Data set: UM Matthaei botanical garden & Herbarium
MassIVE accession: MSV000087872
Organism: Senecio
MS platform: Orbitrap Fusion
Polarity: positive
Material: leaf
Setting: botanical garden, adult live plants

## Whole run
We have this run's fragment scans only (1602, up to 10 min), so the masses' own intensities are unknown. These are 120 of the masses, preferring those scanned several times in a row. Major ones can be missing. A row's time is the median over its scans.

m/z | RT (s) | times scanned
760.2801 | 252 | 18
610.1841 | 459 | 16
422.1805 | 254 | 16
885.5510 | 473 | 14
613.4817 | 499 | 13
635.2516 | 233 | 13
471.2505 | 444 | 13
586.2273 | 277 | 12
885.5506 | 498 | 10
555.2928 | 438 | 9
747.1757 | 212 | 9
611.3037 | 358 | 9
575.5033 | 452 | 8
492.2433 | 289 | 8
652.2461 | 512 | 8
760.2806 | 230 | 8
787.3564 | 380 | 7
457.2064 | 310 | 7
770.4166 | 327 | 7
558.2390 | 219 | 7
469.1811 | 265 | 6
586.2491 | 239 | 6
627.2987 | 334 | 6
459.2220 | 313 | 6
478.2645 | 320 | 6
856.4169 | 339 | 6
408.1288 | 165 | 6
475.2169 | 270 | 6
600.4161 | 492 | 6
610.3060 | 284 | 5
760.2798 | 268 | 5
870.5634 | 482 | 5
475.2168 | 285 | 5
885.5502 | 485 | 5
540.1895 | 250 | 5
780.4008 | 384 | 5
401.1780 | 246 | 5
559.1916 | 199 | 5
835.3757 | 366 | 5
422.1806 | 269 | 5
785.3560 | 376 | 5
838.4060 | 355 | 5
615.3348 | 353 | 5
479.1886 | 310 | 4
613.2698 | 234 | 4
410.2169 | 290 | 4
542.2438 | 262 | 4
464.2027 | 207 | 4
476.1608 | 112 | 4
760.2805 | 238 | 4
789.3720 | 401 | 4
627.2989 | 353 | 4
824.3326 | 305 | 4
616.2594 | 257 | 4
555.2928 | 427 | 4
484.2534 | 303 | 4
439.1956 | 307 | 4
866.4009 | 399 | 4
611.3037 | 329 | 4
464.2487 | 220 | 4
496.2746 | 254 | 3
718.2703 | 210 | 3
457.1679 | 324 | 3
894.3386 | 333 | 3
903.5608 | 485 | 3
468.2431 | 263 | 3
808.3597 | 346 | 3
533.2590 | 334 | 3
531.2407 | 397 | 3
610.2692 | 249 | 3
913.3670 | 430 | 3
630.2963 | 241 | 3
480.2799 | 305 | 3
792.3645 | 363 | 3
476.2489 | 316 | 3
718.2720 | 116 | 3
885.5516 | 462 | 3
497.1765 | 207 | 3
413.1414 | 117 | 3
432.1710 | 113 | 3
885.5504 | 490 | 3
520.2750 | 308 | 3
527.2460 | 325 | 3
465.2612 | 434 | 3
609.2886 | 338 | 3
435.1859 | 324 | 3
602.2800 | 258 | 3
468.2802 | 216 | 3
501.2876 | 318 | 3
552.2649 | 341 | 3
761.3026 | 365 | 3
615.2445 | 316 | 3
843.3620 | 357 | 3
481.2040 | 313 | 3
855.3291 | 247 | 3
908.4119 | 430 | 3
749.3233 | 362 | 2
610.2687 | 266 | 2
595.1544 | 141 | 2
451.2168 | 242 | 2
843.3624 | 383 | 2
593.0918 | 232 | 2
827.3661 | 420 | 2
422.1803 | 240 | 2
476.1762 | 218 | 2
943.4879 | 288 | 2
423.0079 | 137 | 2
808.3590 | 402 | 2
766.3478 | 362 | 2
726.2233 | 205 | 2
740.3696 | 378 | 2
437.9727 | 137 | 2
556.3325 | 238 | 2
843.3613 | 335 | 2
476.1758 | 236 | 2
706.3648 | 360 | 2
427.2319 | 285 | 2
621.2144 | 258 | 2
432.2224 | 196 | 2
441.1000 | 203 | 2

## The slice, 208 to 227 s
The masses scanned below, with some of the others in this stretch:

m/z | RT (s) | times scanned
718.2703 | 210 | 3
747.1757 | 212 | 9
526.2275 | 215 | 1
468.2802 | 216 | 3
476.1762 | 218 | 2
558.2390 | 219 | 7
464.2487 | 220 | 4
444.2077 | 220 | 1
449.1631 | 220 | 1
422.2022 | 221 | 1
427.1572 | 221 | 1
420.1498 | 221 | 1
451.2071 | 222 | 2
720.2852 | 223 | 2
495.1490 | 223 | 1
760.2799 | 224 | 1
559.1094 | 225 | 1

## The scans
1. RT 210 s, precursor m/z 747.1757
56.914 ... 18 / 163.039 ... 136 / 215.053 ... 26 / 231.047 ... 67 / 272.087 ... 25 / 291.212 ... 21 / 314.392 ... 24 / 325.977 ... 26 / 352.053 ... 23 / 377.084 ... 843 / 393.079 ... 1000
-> Formula candidates: C32H36NaO19+ 0.40.

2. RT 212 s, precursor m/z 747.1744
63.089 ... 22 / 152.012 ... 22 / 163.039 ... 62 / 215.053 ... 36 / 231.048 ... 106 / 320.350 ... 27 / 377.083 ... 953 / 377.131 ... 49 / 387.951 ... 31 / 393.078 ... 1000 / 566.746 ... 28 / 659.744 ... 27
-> Formula candidates: C32H36NaO19+ 0.74. The first would be C32H36O19 as [M+Na]+. If C32H36NaO19+: peaks explained: 393.078 C16H18NaO10+, 377.083 C16H18NaO9+, 231.048 C7H12NaO7+, 163.039 C9H7O3+.

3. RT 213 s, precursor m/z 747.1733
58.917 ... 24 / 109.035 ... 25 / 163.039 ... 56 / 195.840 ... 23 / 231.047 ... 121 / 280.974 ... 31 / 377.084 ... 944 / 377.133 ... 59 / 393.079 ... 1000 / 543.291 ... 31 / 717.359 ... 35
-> Formula candidates: C29H35N2O21+ 0.18.

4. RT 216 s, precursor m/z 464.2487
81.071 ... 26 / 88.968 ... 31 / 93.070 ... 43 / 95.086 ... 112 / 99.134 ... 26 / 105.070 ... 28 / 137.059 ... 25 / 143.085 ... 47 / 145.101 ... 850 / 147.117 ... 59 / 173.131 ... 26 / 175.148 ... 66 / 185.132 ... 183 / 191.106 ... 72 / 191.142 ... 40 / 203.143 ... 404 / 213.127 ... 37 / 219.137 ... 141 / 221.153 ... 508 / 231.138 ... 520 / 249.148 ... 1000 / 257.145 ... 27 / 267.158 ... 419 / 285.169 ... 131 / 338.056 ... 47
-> C21H38NO10+; most likely C21H34O10 as [M+NH4]+. No structure assigned. Estimated probability 0.99. Likely class: Prenol lipids.
Annotated peaks: m/z 285.169 C15H25O5+ | m/z 249.148 C15H21O3+ | m/z 231.138 C15H19O2+ | m/z 221.153 C14H21O2+ | m/z 219.137 C14H19O2+ | m/z 203.143 C14H19O+ | m/z 191.142 C13H19O+ | m/z 191.106 C12H15O2+ | m/z 185.132 C14H17+ | m/z 175.148 C13H19+ | m/z 147.117 C11H15+ | m/z 145.101 C11H13+ | m/z 143.085 C11H11+ | m/z 95.086 C7H11+ | m/z 93.070 C7H9+

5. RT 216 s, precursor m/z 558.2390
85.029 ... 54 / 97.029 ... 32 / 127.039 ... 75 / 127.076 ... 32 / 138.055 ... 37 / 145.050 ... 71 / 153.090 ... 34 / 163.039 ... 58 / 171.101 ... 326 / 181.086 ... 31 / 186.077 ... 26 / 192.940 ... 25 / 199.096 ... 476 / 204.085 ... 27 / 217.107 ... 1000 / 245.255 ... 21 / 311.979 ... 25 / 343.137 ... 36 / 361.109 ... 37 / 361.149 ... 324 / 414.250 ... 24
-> C22H40NO15+; most likely C22H36O15 as [M+NH4]+. No structure assigned. Estimated probability 0.98.
Annotated peaks: m/z 361.149 C16H25O9+ | m/z 217.107 C10H17O5+ | m/z 199.096 C10H15O4+ | m/z 171.101 C9H15O3+ | m/z 163.039 C9H7O3+ | m/z 145.050 C6H9O4+ | m/z 127.039 C6H7O3+ | m/z 85.029 C4H5O2+

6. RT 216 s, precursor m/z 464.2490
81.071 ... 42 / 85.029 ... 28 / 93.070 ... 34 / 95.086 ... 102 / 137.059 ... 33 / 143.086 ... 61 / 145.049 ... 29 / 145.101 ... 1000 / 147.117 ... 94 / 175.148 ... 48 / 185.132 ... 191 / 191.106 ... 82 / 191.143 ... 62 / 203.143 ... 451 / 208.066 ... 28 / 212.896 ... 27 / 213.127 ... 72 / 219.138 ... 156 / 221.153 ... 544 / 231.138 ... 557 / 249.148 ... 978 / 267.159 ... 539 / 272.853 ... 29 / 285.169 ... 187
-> C21H38NO10+; most likely C21H34O10 as [M+NH4]+. No structure assigned. Estimated probability 0.99. Likely class: Prenol lipids.
Annotated peaks: m/z 285.169 C15H25O5+ | m/z 267.159 C15H23O4+ | m/z 249.148 C15H21O3+ | m/z 231.138 C15H19O2+ | m/z 221.153 C14H21O2+ | m/z 219.138 C14H19O2+ | m/z 213.127 C15H17O+ | m/z 203.143 C14H19O+ | m/z 191.143 C13H19O+ | m/z 191.106 C12H15O2+ | m/z 185.132 C14H17+ | m/z 175.148 C13H19+ | m/z 147.117 C11H15+ | m/z 145.101 C11H13+ | m/z 143.086 C11H11+ | m/z 95.086 C7H11+ | m/z 81.071 C6H9+

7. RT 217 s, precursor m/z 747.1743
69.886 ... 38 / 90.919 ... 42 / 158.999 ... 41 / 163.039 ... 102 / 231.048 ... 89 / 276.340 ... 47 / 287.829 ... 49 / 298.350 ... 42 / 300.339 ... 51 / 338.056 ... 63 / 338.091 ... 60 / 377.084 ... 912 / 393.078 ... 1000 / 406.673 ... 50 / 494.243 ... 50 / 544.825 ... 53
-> Formula candidates: C32H36NaO19+ 0.68. The first would be C32H36O19 as [M+Na]+. If C32H36NaO19+: fragments: 377.084 C16H18NaO9+, 231.048 C7H12NaO7+, 163.039 C9H7O3+.

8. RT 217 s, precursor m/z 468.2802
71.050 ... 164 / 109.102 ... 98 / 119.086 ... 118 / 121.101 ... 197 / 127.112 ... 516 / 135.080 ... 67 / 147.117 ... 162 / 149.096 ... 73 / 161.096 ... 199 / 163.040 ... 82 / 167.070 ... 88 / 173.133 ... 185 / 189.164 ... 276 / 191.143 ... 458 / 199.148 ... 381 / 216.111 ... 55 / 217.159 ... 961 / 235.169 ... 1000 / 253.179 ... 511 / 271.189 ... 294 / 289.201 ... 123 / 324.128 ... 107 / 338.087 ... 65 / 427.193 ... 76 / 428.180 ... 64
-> [M+NH4]+ of C21H38O10; probably Atractyloside B, CC(C)(OC1OC(CO)C(O)C(O)C1O)C1CCC(O)(CO)C2CC(O)C(C)(O)C2C1 or a near isomer. Estimated probability 0.79.
Candidates for C21H38O10 [M+NH4]+, with the chance of each: Atractyloside B, CC(C)(OC1OC(CO)C(O)C(O)C1O)C1CCC(O)(CO)C2CC(O)C(C)(O)C2C1, p=16% | none of these, p=84%
Annotated peaks: m/z 324.128 C12H22NO9+ | m/z 289.201 C15H29O5+ | m/z 271.189 C15H27O4+ | m/z 253.179 C15H25O3+ | m/z 235.169 C15H23O2+ | m/z 217.159 C15H21O+ | m/z 199.148 C15H19+ | m/z 191.143 C13H19O+ | m/z 189.164 C14H21+ | m/z 173.133 C13H17+ | m/z 167.070 C9H11O3+ | m/z 163.040 C9H7O3+ | m/z 161.096 C11H13O+ | m/z 149.096 C10H13O+ | m/z 147.117 C11H15+ | m/z 135.080 C9H11O+ | m/z 127.112 C8H15O+ | m/z 121.101 C9H13+ | m/z 119.086 C9H11+ | m/z 109.102 C8H13+ | m/z 71.050 C4H7O+

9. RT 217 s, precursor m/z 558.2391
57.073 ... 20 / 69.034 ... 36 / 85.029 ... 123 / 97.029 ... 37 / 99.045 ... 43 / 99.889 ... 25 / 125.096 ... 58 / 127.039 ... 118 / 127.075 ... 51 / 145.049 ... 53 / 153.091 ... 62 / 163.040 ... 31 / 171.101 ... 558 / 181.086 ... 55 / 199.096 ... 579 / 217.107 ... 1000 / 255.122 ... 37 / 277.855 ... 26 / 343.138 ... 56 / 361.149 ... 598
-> C22H40NO15+; most likely C22H36O15 as [M+NH4]+. No structure assigned. Estimated probability 0.98.
Annotated peaks: m/z 361.149 C16H25O9+ | m/z 217.107 C10H17O5+ | m/z 199.096 C10H15O4+ | m/z 181.086 C10H13O3+ | m/z 171.101 C9H15O3+ | m/z 153.091 C9H13O2+ | m/z 145.049 C6H9O4+ | m/z 127.075 C7H11O2+ | m/z 127.039 C6H7O3+ | m/z 125.096 C8H13O+ | m/z 99.045 C5H7O2+ | m/z 85.029 C4H5O2+

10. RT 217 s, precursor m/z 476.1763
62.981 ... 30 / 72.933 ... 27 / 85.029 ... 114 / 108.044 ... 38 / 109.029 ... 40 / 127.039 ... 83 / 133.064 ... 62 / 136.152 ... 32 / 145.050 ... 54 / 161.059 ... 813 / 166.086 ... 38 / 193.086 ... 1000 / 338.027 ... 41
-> C20H30NO12+; most likely C20H26O12 as [M+NH4]+. No structure assigned. Estimated probability 0.97.
Candidates for C20H26O12 [M+NH4]+, with the chance of each: COc1cc(C=CCO)cc(OC)c1OC1OC(COC(=O)CC(=O)O)C(O)C(O)C1O (in silico), p=20% | none of these, p=80%
Annotated peaks: m/z 193.086 C11H13O3+ | m/z 161.059 C10H9O2+ | m/z 145.050 C6H9O4+ | m/z 133.064 C9H9O+ | m/z 127.039 C6H7O3+ | m/z 85.029 C4H5O2+

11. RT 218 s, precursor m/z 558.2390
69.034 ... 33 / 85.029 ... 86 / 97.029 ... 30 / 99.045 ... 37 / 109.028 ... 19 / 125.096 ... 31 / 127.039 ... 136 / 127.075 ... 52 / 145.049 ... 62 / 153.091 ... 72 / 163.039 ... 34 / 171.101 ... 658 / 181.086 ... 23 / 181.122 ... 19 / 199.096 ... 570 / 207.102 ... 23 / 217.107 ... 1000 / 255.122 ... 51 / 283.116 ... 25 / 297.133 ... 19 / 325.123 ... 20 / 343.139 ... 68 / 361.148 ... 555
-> C22H40NO15+; most likely C22H36O15 as [M+NH4]+. No structure assigned. Estimated probability 0.98.
Annotated peaks: m/z 361.148 C16H25O9+ | m/z 255.122 C13H19O5+ | m/z 217.107 C10H17O5+ | m/z 199.096 C10H15O4+ | m/z 171.101 C9H15O3+ | m/z 153.091 C9H13O2+ | m/z 145.049 C6H9O4+ | m/z 127.075 C7H11O2+ | m/z 127.039 C6H7O3+ | m/z 85.029 C4H5O2+

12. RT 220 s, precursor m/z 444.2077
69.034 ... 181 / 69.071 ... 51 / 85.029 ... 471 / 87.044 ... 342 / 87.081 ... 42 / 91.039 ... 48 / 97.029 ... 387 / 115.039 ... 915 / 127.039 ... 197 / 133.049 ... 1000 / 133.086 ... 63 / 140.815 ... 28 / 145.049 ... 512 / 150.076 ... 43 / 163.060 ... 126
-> C17H34NO12+; most likely C17H30O12 as [M+NH4]+. No structure assigned. Estimated probability 0.91. Likely class: Fatty Acyls.
Annotated peaks: m/z 163.060 C6H11O5+ | m/z 150.076 C5H12NO4+ | m/z 145.049 C6H9O4+ | m/z 133.086 C6H13O3+ | m/z 133.049 C5H9O4+ | m/z 127.039 C6H7O3+ | m/z 115.039 C5H7O3+ | m/z 97.029 C5H5O2+ | m/z 91.039 C3H7O3+ | m/z 87.081 C5H11O+ | m/z 87.044 C4H7O2+ | m/z 85.029 C4H5O2+ | m/z 69.071 C5H9+ | m/z 69.034 C4H5O+

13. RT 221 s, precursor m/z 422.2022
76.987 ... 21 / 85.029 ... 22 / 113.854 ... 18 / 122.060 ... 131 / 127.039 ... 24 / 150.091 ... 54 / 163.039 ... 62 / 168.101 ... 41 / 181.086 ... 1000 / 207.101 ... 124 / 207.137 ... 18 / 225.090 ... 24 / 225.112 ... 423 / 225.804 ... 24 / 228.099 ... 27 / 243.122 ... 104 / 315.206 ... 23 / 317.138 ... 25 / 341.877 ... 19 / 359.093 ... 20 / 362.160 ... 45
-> C18H32NO10+; most likely C18H28O10 as [M+NH4]+. No structure assigned. Estimated probability 0.96.
Annotated peaks: m/z 243.122 C12H19O5+ | m/z 225.112 C12H17O4+ | m/z 207.101 C12H15O3+ | m/z 181.086 C10H13O3+ | m/z 168.101 C9H14NO2+ | m/z 163.039 C9H7O3+ | m/z 150.091 C9H12NO+

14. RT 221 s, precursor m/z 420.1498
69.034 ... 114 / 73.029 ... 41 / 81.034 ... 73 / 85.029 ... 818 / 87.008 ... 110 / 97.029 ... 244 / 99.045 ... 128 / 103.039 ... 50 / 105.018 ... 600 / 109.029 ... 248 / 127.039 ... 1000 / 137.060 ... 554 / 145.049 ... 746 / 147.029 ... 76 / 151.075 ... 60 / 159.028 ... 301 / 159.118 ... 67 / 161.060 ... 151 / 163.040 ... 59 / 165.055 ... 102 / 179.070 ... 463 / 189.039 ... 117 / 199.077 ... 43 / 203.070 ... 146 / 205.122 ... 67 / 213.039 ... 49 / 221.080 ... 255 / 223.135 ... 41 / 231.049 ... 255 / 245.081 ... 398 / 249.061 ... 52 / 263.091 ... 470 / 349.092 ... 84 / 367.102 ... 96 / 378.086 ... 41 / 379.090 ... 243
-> C17H26NO11+; most likely C17H22O11 as [M+NH4]+. No structure assigned. Estimated probability 0.99.
Candidates for C17H22O11 [M+NH4]+, with the chance of each: O=C(O)CC(=O)OCC1OC(OCCc2ccc(O)c(O)c2)C(O)C(O)C1O (in silico), p=13% | none of these, p=87%
Annotated peaks: m/z 367.102 C17H19O9+ (2 H2O + NH3 lost) | m/z 349.092 C17H17O8+ | m/z 263.091 C14H15O5+ | m/z 249.061 C9H13O8+ | m/z 245.081 C14H13O4+ | m/z 231.049 C9H11O7+ | m/z 221.080 C12H13O4+ | m/z 213.039 C9H9O6+ | m/z 205.122 C13H17O2+ | m/z 203.070 C12H11O3+ | m/z 189.039 C7H9O6+ | m/z 179.070 C10H11O3+ | m/z 165.055 C9H9O3+ | m/z 163.040 C9H7O3+ | m/z 161.060 C10H9O2+ | m/z 159.118 C12H15+ | m/z 159.028 C6H7O5+ | m/z 151.075 C9H11O2+ | m/z 147.029 C5H7O5+ | m/z 145.049 C6H9O4+ | m/z 137.060 C8H9O2+ | m/z 127.039 C6H7O3+ | m/z 109.029 C6H5O2+ | m/z 105.018 C3H5O4+ | m/z 103.039 C4H7O3+ | m/z 99.045 C5H7O2+ | m/z 97.029 C5H5O2+ | m/z 87.008 C3H3O3+ | m/z 85.029 C4H5O2+ | m/z 81.034 C5H5O+ | m/z 73.029 C3H5O2+ | m/z 69.034 C4H5O+

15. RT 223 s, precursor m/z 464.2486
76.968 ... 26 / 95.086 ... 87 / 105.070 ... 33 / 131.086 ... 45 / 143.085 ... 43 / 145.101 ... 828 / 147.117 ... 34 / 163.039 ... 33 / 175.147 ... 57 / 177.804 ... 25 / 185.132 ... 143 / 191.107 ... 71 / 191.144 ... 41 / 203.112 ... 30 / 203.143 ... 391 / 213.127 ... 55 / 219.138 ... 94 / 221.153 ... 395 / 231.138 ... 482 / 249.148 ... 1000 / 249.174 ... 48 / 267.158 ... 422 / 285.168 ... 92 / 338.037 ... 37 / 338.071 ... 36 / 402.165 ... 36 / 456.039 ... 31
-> C21H38NO10+; most likely C21H34O10 as [M+NH4]+. No structure assigned. Estimated probability 0.99. Likely class: Prenol lipids.
Annotated peaks: m/z 267.158 C15H23O4+ | m/z 249.148 C15H21O3+ | m/z 231.138 C15H19O2+ | m/z 221.153 C14H21O2+ | m/z 219.138 C14H19O2+ | m/z 213.127 C15H17O+ | m/z 203.143 C14H19O+ | m/z 191.144 C13H19O+ | m/z 191.107 C12H15O2+ | m/z 185.132 C14H17+ | m/z 175.147 C13H19+ | m/z 145.101 C11H13+ | m/z 143.085 C11H11+ | m/z 131.086 C10H11+ | m/z 95.086 C7H11+

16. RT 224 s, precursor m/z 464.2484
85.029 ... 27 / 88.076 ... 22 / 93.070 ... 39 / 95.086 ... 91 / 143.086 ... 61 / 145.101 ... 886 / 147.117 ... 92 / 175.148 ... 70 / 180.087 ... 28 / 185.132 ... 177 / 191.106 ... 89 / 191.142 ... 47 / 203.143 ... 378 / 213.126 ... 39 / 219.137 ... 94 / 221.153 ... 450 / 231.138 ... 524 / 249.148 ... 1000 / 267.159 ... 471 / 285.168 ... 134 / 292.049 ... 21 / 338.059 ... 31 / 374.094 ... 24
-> C21H38NO10+; most likely C21H34O10 as [M+NH4]+. No structure assigned. Estimated probability 0.99. Likely class: Prenol lipids.
Annotated peaks: m/z 267.159 C15H23O4+ | m/z 249.148 C15H21O3+ | m/z 231.138 C15H19O2+ | m/z 221.153 C14H21O2+ | m/z 219.137 C14H19O2+ | m/z 203.143 C14H19O+ | m/z 191.142 C13H19O+ | m/z 191.106 C12H15O2+ | m/z 185.132 C14H17+ | m/z 175.148 C13H19+ | m/z 147.117 C11H15+ | m/z 145.101 C11H13+ | m/z 143.086 C11H11+ | m/z 95.086 C7H11+

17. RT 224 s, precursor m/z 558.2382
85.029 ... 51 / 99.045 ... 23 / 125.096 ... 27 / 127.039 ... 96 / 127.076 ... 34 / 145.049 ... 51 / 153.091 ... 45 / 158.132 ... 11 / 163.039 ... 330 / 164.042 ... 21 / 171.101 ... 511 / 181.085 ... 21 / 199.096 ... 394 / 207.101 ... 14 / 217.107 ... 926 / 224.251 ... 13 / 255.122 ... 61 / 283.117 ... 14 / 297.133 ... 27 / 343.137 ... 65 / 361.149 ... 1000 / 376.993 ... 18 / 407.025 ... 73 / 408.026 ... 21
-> C22H40NO15+; most likely C22H36O15 as [M+NH4]+. No structure assigned. Estimated probability 0.98.
Annotated peaks: m/z 361.149 C16H25O9+ | m/z 255.122 C13H19O5+ | m/z 217.107 C10H17O5+ | m/z 199.096 C10H15O4+ | m/z 171.101 C9H15O3+ | m/z 163.039 C9H7O3+ | m/z 153.091 C9H13O2+ | m/z 145.049 C6H9O4+ | m/z 127.039 C6H7O3+ | m/z 85.029 C4H5O2+

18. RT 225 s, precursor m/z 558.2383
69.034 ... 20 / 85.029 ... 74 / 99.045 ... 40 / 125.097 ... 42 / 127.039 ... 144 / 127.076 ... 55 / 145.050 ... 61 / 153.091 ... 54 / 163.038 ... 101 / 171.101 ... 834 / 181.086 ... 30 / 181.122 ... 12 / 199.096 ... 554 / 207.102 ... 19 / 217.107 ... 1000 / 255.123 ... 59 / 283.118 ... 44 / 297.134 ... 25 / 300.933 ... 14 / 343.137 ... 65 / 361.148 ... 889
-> C22H40NO15+; most likely C22H36O15 as [M+NH4]+. No structure assigned. Estimated probability 0.98.
Annotated peaks: m/z 361.148 C16H25O9+ | m/z 283.118 C14H19O6+ | m/z 255.123 C13H19O5+ | m/z 217.107 C10H17O5+ | m/z 199.096 C10H15O4+ | m/z 171.101 C9H15O3+ | m/z 163.038 C9H7O3+ | m/z 153.091 C9H13O2+ | m/z 145.050 C6H9O4+ | m/z 127.076 C7H11O2+ | m/z 127.039 C6H7O3+ | m/z 125.097 C8H13O+ | m/z 85.029 C4H5O2+

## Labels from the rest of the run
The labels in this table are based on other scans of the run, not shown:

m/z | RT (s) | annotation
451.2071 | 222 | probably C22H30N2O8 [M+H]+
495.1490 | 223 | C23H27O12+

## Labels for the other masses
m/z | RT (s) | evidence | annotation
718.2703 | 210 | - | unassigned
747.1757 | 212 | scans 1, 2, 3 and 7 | unassigned
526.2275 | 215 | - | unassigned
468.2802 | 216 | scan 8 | likely Atractyloside B or an isomer, C21H38O10 [M+NH4]+
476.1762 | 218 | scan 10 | probably C20H26O12 [M+NH4]+
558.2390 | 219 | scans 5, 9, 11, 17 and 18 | probably C22H36O15 [M+NH4]+
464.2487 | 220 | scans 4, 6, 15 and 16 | probably C21H34O10 [M+NH4]+
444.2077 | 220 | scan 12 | probably C17H30O12 [M+NH4]+
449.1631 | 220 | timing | probably [M+Na]+ of the molecule that gives 444.2077 (C17H30O12)
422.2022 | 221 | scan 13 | probably C18H28O10 [M+NH4]+
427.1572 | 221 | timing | probably [M+Na]+ of the molecule that gives 422.2022 (C18H28O10)
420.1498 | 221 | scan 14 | probably C17H22O11 [M+NH4]+
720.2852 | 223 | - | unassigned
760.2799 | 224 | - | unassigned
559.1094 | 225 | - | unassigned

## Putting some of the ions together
- At 220 s, 2 masses probably come from one molecule, C17H30O12: 444.2077 [M+NH4]+ and 449.1631 [M+Na]+.
- At 221 s, 2 masses probably come from one molecule, C18H28O10: 422.2022 [M+NH4]+ and 427.1572 [M+Na]+.